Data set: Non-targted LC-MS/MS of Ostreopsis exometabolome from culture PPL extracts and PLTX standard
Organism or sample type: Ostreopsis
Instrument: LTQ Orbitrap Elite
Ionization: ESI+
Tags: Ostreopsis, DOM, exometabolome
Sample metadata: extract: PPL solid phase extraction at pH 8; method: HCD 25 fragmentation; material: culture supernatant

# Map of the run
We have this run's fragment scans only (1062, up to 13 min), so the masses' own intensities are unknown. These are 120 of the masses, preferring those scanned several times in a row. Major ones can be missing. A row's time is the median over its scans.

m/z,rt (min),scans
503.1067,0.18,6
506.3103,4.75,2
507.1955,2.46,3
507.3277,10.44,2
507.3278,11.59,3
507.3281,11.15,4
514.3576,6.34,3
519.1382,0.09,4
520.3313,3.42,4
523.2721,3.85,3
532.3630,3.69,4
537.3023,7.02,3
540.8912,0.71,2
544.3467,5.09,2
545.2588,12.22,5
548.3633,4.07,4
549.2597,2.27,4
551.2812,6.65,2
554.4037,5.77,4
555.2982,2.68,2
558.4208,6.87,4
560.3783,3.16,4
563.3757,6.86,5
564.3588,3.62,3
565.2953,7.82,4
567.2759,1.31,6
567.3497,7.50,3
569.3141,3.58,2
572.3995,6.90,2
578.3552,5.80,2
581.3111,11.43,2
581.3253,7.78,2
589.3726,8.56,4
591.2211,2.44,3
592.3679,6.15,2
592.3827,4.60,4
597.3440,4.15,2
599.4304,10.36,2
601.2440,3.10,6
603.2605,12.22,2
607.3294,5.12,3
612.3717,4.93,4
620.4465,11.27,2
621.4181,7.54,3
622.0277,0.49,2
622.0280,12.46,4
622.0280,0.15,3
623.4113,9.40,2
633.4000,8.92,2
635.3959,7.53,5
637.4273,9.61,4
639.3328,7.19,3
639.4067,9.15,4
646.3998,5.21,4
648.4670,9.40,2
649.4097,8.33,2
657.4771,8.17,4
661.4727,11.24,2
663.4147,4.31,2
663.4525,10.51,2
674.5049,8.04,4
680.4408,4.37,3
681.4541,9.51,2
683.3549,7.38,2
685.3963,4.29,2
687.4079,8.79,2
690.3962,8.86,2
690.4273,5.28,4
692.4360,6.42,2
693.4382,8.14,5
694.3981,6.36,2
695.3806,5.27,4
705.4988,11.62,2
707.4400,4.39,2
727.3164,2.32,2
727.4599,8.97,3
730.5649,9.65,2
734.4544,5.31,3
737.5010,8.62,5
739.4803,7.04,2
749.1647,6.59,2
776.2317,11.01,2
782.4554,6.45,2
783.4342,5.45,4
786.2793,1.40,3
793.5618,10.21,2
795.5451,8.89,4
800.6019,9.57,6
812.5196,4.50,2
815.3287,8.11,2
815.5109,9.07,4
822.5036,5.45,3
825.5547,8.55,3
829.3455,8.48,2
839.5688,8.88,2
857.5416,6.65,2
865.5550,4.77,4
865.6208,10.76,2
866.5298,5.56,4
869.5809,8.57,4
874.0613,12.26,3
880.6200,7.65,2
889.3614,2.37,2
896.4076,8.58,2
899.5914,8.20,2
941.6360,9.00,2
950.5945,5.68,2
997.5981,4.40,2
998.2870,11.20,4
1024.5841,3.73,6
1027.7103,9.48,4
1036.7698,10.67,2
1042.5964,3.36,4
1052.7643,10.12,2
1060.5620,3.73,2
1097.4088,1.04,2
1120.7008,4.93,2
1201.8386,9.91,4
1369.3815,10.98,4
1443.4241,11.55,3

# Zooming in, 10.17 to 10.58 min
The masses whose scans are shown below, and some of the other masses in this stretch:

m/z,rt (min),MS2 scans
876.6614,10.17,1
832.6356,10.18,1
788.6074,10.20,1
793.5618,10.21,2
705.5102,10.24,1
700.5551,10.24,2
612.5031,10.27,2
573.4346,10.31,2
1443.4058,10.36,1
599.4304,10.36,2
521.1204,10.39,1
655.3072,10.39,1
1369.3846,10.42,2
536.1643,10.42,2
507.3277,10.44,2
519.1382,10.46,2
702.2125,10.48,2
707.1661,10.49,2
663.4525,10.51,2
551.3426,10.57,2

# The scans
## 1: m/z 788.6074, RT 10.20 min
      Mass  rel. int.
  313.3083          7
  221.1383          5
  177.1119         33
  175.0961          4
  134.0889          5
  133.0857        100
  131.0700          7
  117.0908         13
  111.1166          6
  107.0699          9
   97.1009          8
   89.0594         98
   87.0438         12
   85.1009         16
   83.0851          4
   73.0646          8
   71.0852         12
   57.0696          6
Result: Assigned product ions: 177.1119 C8H17O4+, 117.0908 C6H13O2+, 89.0594 C4H9O2+, 87.0438 C4H7O2+, 85.1009 C6H13+, 71.0852 C5H11+. Tentatively CCCCCCCCCCCCCCCCOCCOCCOCCOCCOCCOCCOCCOCCOCCOCCOCCOCCO or a related isomer (C40H82O13, [M+NH4]+). Class: Organooxygen compounds.
Possible structures for C40H82O13 [M+NH4]+ (probability):
  CCCCCCCCCCCCCCCCOCCOCCOCCOCCOCCOCCOCCOCCOCCOCCOCCOCCO 38%
  CCCCCCCCC(CCCCCC)COCCOCCOCCOCCOCCOCCOCCOCCOCCOCCOCCOCCO 5%
  CCCCCCCCCCCCC(CC)COCCOCCOCCOCCOCCOCCOCCOCCOCCOCCOCCOCCO 4%
  not listed 53%

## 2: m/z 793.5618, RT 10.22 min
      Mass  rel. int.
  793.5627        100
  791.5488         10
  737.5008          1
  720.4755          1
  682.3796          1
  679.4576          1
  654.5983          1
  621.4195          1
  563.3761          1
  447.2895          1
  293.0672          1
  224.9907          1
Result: Elutes with scan 1, and together they fit one molecule, C40H82O13, as [M+NH4]+ there and [M+Na]+ here. That would make the ion C40H82NaO13+.

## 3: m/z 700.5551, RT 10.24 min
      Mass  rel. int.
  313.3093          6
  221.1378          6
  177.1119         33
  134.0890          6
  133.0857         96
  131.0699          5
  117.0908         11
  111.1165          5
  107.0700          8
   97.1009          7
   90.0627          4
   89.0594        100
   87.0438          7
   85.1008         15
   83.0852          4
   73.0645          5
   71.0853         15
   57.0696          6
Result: Fragment formulas: 177.1119 C8H17O4+, 89.0594 C4H9O2+. C36H78NO11+; most likely C36H74O11 as [M+NH4]+. No structure assigned.
Possible structures for C36H74O11 [M+NH4]+ (probability):
  CCCCCCCCCCCCCCCCOCCOCCOCCOCCOCCOCCOCCOCCOCCOCCO 50%
  not listed 50%

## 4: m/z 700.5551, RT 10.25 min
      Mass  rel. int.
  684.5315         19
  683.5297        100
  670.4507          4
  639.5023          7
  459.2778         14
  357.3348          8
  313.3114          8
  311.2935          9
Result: Mass differences fit NH3 to 683.5297. Assigned ions: 683.5297 C36H75O11+, 459.2778 C20H43O11+, 357.3348 C22H45O3+, 311.2935 C20H39O2+. C36H78NO11+; most likely C36H74O11 as [M+NH4]+. No structure assigned.
Possible structures for C36H74O11 [M+NH4]+ (probability):
  CCCCCCCCCCCCCCCCOCCOCCOCCOCCOCCOCCOCCOCCOCCOCCO 48%
  not listed 52%

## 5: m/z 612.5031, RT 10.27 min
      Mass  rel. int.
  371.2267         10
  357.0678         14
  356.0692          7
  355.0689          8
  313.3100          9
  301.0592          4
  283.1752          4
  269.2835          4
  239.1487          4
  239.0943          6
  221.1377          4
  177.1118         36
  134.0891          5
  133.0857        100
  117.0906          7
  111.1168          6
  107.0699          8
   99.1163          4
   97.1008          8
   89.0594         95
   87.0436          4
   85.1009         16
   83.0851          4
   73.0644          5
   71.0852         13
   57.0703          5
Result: Assigned ions: 371.2267 C16H35O9+, 313.3100 C20H41O2+, 85.1009 C6H13+, 71.0852 C5H11+. Tentatively CCCCCCCCCCCCCCCCOCCOCCOCCOCCOCCOCCOCCOCCO or a related isomer (C32H66O9, [M+NH4]+). Class: Organooxygen compounds.

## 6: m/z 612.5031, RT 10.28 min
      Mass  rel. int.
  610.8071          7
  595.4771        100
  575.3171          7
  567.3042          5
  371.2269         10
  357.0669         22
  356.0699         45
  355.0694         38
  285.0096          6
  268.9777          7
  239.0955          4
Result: Mass differences fit NH3 to 595.4771. Assigned product ions: 595.4771 C32H67O9+, 371.2269 C16H35O9+. Ion formula probably C32H70NO9+. Much of the strong signal is not assigned to this ion.

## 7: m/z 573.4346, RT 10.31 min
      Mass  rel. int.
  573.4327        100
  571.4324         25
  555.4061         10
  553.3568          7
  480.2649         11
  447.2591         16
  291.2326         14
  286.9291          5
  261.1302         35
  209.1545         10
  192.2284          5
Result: Ion formula probably C30H62NaO8+. This ion alone may not settle the call.

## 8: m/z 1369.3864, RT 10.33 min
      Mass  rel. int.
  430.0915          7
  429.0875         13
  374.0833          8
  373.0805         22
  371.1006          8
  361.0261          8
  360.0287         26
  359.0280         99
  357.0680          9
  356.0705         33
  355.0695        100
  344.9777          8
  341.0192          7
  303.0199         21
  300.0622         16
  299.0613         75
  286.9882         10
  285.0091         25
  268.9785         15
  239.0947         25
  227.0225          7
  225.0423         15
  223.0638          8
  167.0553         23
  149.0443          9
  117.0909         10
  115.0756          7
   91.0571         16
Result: Likely siloxane background ion.

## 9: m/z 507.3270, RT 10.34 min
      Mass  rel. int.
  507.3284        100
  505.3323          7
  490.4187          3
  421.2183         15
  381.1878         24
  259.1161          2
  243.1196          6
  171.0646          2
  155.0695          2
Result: Fragments: 421.2183 C21H34NaO7+, 381.1878 C18H30NaO7+, 243.1196 C10H20NaO5+, 171.0646 C8H11O4+, 155.0695 C8H11O3+. C27H48NaO7+; most likely C27H48O7 as [M+Na]+. No structure assigned.
Possible structures for C27H48O7 [M+Na]+ (probability):
  CCCCCCC(C)(C)c1ccc(OCCOCCOCCOCCOCCOCCO)cc1 19%
  CCC(C)(CC(C)(C)C)c1ccc(OCCOCCOCCOCCOCCOCCO)cc1 (in silico) 4%
  CCCCCC(C)(CC)c1ccc(OCCOCCOCCOCCOCCOCCO)cc1 3%
  CCC(C)(C)CC(C)(C)c1ccc(OCCOCCOCCOCCOCCOCCO)cc1 (in silico) 3%
  not listed 71%

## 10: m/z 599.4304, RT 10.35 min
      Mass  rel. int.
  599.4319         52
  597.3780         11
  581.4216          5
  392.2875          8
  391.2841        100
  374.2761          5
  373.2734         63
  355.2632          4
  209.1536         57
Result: Fragment formulas: 581.4216 C37H57O5+, 391.2841 C24H39O4+, 373.2734 C24H37O3+, 355.2632 C24H35O2+, 209.1536 C13H21O2+. Ion formula probably C37H59O6+.

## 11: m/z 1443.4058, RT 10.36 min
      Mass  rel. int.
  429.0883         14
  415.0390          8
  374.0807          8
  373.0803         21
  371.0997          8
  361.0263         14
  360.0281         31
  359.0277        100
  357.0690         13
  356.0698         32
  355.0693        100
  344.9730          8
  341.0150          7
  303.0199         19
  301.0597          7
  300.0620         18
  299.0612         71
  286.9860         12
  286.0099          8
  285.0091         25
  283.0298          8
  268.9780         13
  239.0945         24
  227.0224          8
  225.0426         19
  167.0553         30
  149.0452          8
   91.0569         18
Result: Likely siloxane background ion.

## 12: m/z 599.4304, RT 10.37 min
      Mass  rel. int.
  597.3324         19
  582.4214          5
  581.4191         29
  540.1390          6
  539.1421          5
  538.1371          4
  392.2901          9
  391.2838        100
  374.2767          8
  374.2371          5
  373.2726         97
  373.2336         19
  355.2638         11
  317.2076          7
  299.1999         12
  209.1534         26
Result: Mass differences fit H2O to 581.4191. Assigned product ions: 391.2838 C24H39O4+, 373.2726 C24H37O3+. Ion formula probably C37H59O6+.

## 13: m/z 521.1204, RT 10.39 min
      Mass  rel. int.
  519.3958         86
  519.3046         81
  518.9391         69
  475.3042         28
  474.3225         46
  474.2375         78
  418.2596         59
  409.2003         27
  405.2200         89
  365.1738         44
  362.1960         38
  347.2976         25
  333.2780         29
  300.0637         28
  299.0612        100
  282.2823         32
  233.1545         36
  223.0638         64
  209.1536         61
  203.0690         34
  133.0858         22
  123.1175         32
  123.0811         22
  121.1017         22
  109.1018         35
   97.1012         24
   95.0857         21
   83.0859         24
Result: Fragments with one fitting formula: 123.0811 C8H11O+, 121.1017 C9H13+, 109.1018 C8H13+, 97.1012 C7H13+, 83.0859 C6H11+. No confident formula. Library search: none.

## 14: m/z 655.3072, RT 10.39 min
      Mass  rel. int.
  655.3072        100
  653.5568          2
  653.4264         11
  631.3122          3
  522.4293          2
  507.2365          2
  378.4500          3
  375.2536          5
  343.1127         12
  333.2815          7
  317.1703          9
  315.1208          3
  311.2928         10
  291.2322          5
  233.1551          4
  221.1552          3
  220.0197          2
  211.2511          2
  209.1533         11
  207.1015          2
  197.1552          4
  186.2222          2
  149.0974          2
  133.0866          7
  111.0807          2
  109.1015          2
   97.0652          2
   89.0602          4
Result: Fragments with one fitting formula: 111.0807 C7H11O+, 109.1015 C8H13+, 97.0652 C6H9O+, 89.0602 C4H9O2+. No confident formula. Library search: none.

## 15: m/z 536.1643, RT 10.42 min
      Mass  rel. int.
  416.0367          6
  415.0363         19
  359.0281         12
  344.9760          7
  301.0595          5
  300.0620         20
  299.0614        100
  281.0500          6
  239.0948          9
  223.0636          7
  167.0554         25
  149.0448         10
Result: Likely siloxane background ion.

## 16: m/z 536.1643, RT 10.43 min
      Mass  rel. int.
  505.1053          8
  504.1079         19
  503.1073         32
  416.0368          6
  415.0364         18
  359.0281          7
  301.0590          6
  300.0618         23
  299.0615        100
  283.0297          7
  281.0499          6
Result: Likely siloxane background ion.

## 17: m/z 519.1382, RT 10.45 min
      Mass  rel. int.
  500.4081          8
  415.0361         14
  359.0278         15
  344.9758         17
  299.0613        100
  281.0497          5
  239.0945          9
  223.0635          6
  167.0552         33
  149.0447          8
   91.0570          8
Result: Likely siloxane background ion.

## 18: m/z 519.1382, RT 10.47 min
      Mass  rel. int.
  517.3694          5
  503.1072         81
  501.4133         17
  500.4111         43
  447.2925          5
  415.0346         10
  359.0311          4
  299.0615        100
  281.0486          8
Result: Likely siloxane background ion.

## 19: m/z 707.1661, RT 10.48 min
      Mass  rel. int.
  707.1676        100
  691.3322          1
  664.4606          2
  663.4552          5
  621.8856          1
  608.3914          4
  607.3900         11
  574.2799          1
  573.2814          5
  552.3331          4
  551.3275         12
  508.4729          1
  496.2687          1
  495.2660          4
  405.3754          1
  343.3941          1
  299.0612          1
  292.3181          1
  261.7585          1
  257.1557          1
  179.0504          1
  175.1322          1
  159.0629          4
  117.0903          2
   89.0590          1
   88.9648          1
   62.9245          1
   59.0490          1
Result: Fragments with one fitting formula: 89.0590 C4H9O2+, 59.0490 C3H7O+. No confident formula. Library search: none.

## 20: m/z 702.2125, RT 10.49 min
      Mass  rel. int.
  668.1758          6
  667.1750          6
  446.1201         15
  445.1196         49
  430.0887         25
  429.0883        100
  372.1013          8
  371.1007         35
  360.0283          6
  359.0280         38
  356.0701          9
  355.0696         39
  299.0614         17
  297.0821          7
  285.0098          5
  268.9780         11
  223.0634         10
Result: Likely siloxane background ion.

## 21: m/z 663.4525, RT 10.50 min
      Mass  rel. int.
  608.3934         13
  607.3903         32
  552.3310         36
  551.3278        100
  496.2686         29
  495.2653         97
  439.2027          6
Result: Losses: C4H8 (butene) to 607.3903. Tris(2,4-di-tert-butylphenyl)phosphate, C42H63O4P, [M+H]+, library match (level 2). SMILES CC(C)(C)c1ccc(OP(=O)(Oc2ccc(C(C)(C)C)cc2C(C)(C)C)Oc2ccc(C(C)(C)C)cc2C(C)(C)C)c(C(C)(C)C)c1 Regioisomers cannot be ruled out by MS2.

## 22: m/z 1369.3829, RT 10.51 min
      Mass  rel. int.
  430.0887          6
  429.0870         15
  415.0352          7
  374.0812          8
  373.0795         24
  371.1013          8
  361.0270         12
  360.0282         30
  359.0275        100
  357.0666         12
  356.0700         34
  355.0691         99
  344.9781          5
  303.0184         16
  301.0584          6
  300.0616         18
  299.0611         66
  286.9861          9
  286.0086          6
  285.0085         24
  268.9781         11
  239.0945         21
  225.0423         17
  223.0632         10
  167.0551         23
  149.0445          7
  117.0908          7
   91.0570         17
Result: Likely siloxane background ion.

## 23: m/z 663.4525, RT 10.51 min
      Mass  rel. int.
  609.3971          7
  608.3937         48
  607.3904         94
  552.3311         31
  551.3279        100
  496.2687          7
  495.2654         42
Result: Losses: C4H8 (butene) to 607.3904. Level 2: Tris(2,4-di-tert-butylphenyl)phosphate | C42H63O4P | [M+H]+ | CC(C)(C)c1ccc(OP(=O)(Oc2ccc(C(C)(C)C)cc2C(C)(C)C)Oc2ccc(C(C)(C)C)cc2C(C)(C)C)c(C(C)(C)C)c1 Regioisomers cannot be ruled out by MS2. Class: Organic acids and derivatives / Organic phosphoric acids and derivatives.

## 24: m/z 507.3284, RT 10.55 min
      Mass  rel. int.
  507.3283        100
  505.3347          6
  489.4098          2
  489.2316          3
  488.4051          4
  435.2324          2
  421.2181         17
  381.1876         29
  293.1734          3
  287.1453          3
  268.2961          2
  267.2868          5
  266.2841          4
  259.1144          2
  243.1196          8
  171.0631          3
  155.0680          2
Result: Fragments: 421.2181 C21H34NaO7+, 381.1876 C18H30NaO7+, 293.1734 C17H25O4+, 287.1453 C12H24NaO6+, 243.1196 C10H20NaO5+, 171.0631 C6H12NaO4+. C27H48NaO7+; most likely C27H48O7 as [M+Na]+. No structure assigned.
Possible structures for C27H48O7 [M+Na]+ (probability):
  CCCCCCC(C)(C)c1ccc(OCCOCCOCCOCCOCCOCCO)cc1 19%
  CCC(C)(CC(C)(C)C)c1ccc(OCCOCCOCCOCCOCCOCCO)cc1 (in silico) 4%
  CCCCCC(C)(CC)c1ccc(OCCOCCOCCOCCOCCOCCO)cc1 3%
  CCC(C)(C)CC(C)(C)c1ccc(OCCOCCOCCOCCOCCOCCO)cc1 (in silico) 3%
  not listed 71%

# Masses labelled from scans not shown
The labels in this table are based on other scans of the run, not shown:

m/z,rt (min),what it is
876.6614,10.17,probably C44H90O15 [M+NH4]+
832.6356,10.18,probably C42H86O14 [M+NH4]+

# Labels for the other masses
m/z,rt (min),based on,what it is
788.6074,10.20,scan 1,"tentatively CCCCCCCCCCCCCCCCOCCOCCOCCOCCOCCOCCOCCOCCOCCOCCOCCOCCO or an isomer, C40H82O13 [M+NH4]+, usually a lab contaminant"
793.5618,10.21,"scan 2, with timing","probably [M+Na]+ of the molecule that gives 788.6074 (C40H82O13), usually a lab contaminant"
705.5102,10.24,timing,probably [M+Na]+ of the molecule that gives 700.5551 (C36H74O11)
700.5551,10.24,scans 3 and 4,probably C36H74O11 [M+NH4]+
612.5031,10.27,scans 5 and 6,"tentatively CCCCCCCCCCCCCCCCOCCOCCOCCOCCOCCOCCOCCOCCO or an isomer, C32H66O9 [M+NH4]+, usually a lab contaminant"
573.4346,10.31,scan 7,tentatively C30H62NaO8+
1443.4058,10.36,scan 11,probably a siloxane background ion
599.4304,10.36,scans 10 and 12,tentatively C37H59O6+
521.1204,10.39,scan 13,unlabelled
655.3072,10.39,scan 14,unlabelled
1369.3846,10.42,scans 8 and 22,probably a siloxane background ion
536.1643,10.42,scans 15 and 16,probably a siloxane background ion
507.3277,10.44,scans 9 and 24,probably C27H48O7 [M+Na]+
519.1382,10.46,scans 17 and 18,probably a siloxane background ion
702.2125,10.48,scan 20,probably a siloxane background ion
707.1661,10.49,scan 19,unlabelled
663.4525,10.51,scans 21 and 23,"putatively Tris(2,4-di-tert-butylphenyl)phosphate, C42H63O4P [M+H]+, usually a lab contaminant"
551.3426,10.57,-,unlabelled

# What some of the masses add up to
- At 10.20 min, 2 masses probably come from one molecule, tentatively CCCCCCCCCCCCCCCCOCCOCCOCCOCCOCCOCCOCCOCCOCCOCCOCCOCCO or an isomer (C40H82O13), usually a lab contaminant: 788.6074 [M+NH4]+ and 793.5618 [M+Na]+.
- At 10.24 min, 2 masses probably come from one molecule, C36H74O11: 700.5551 [M+NH4]+ and 705.5102 [M+Na]+.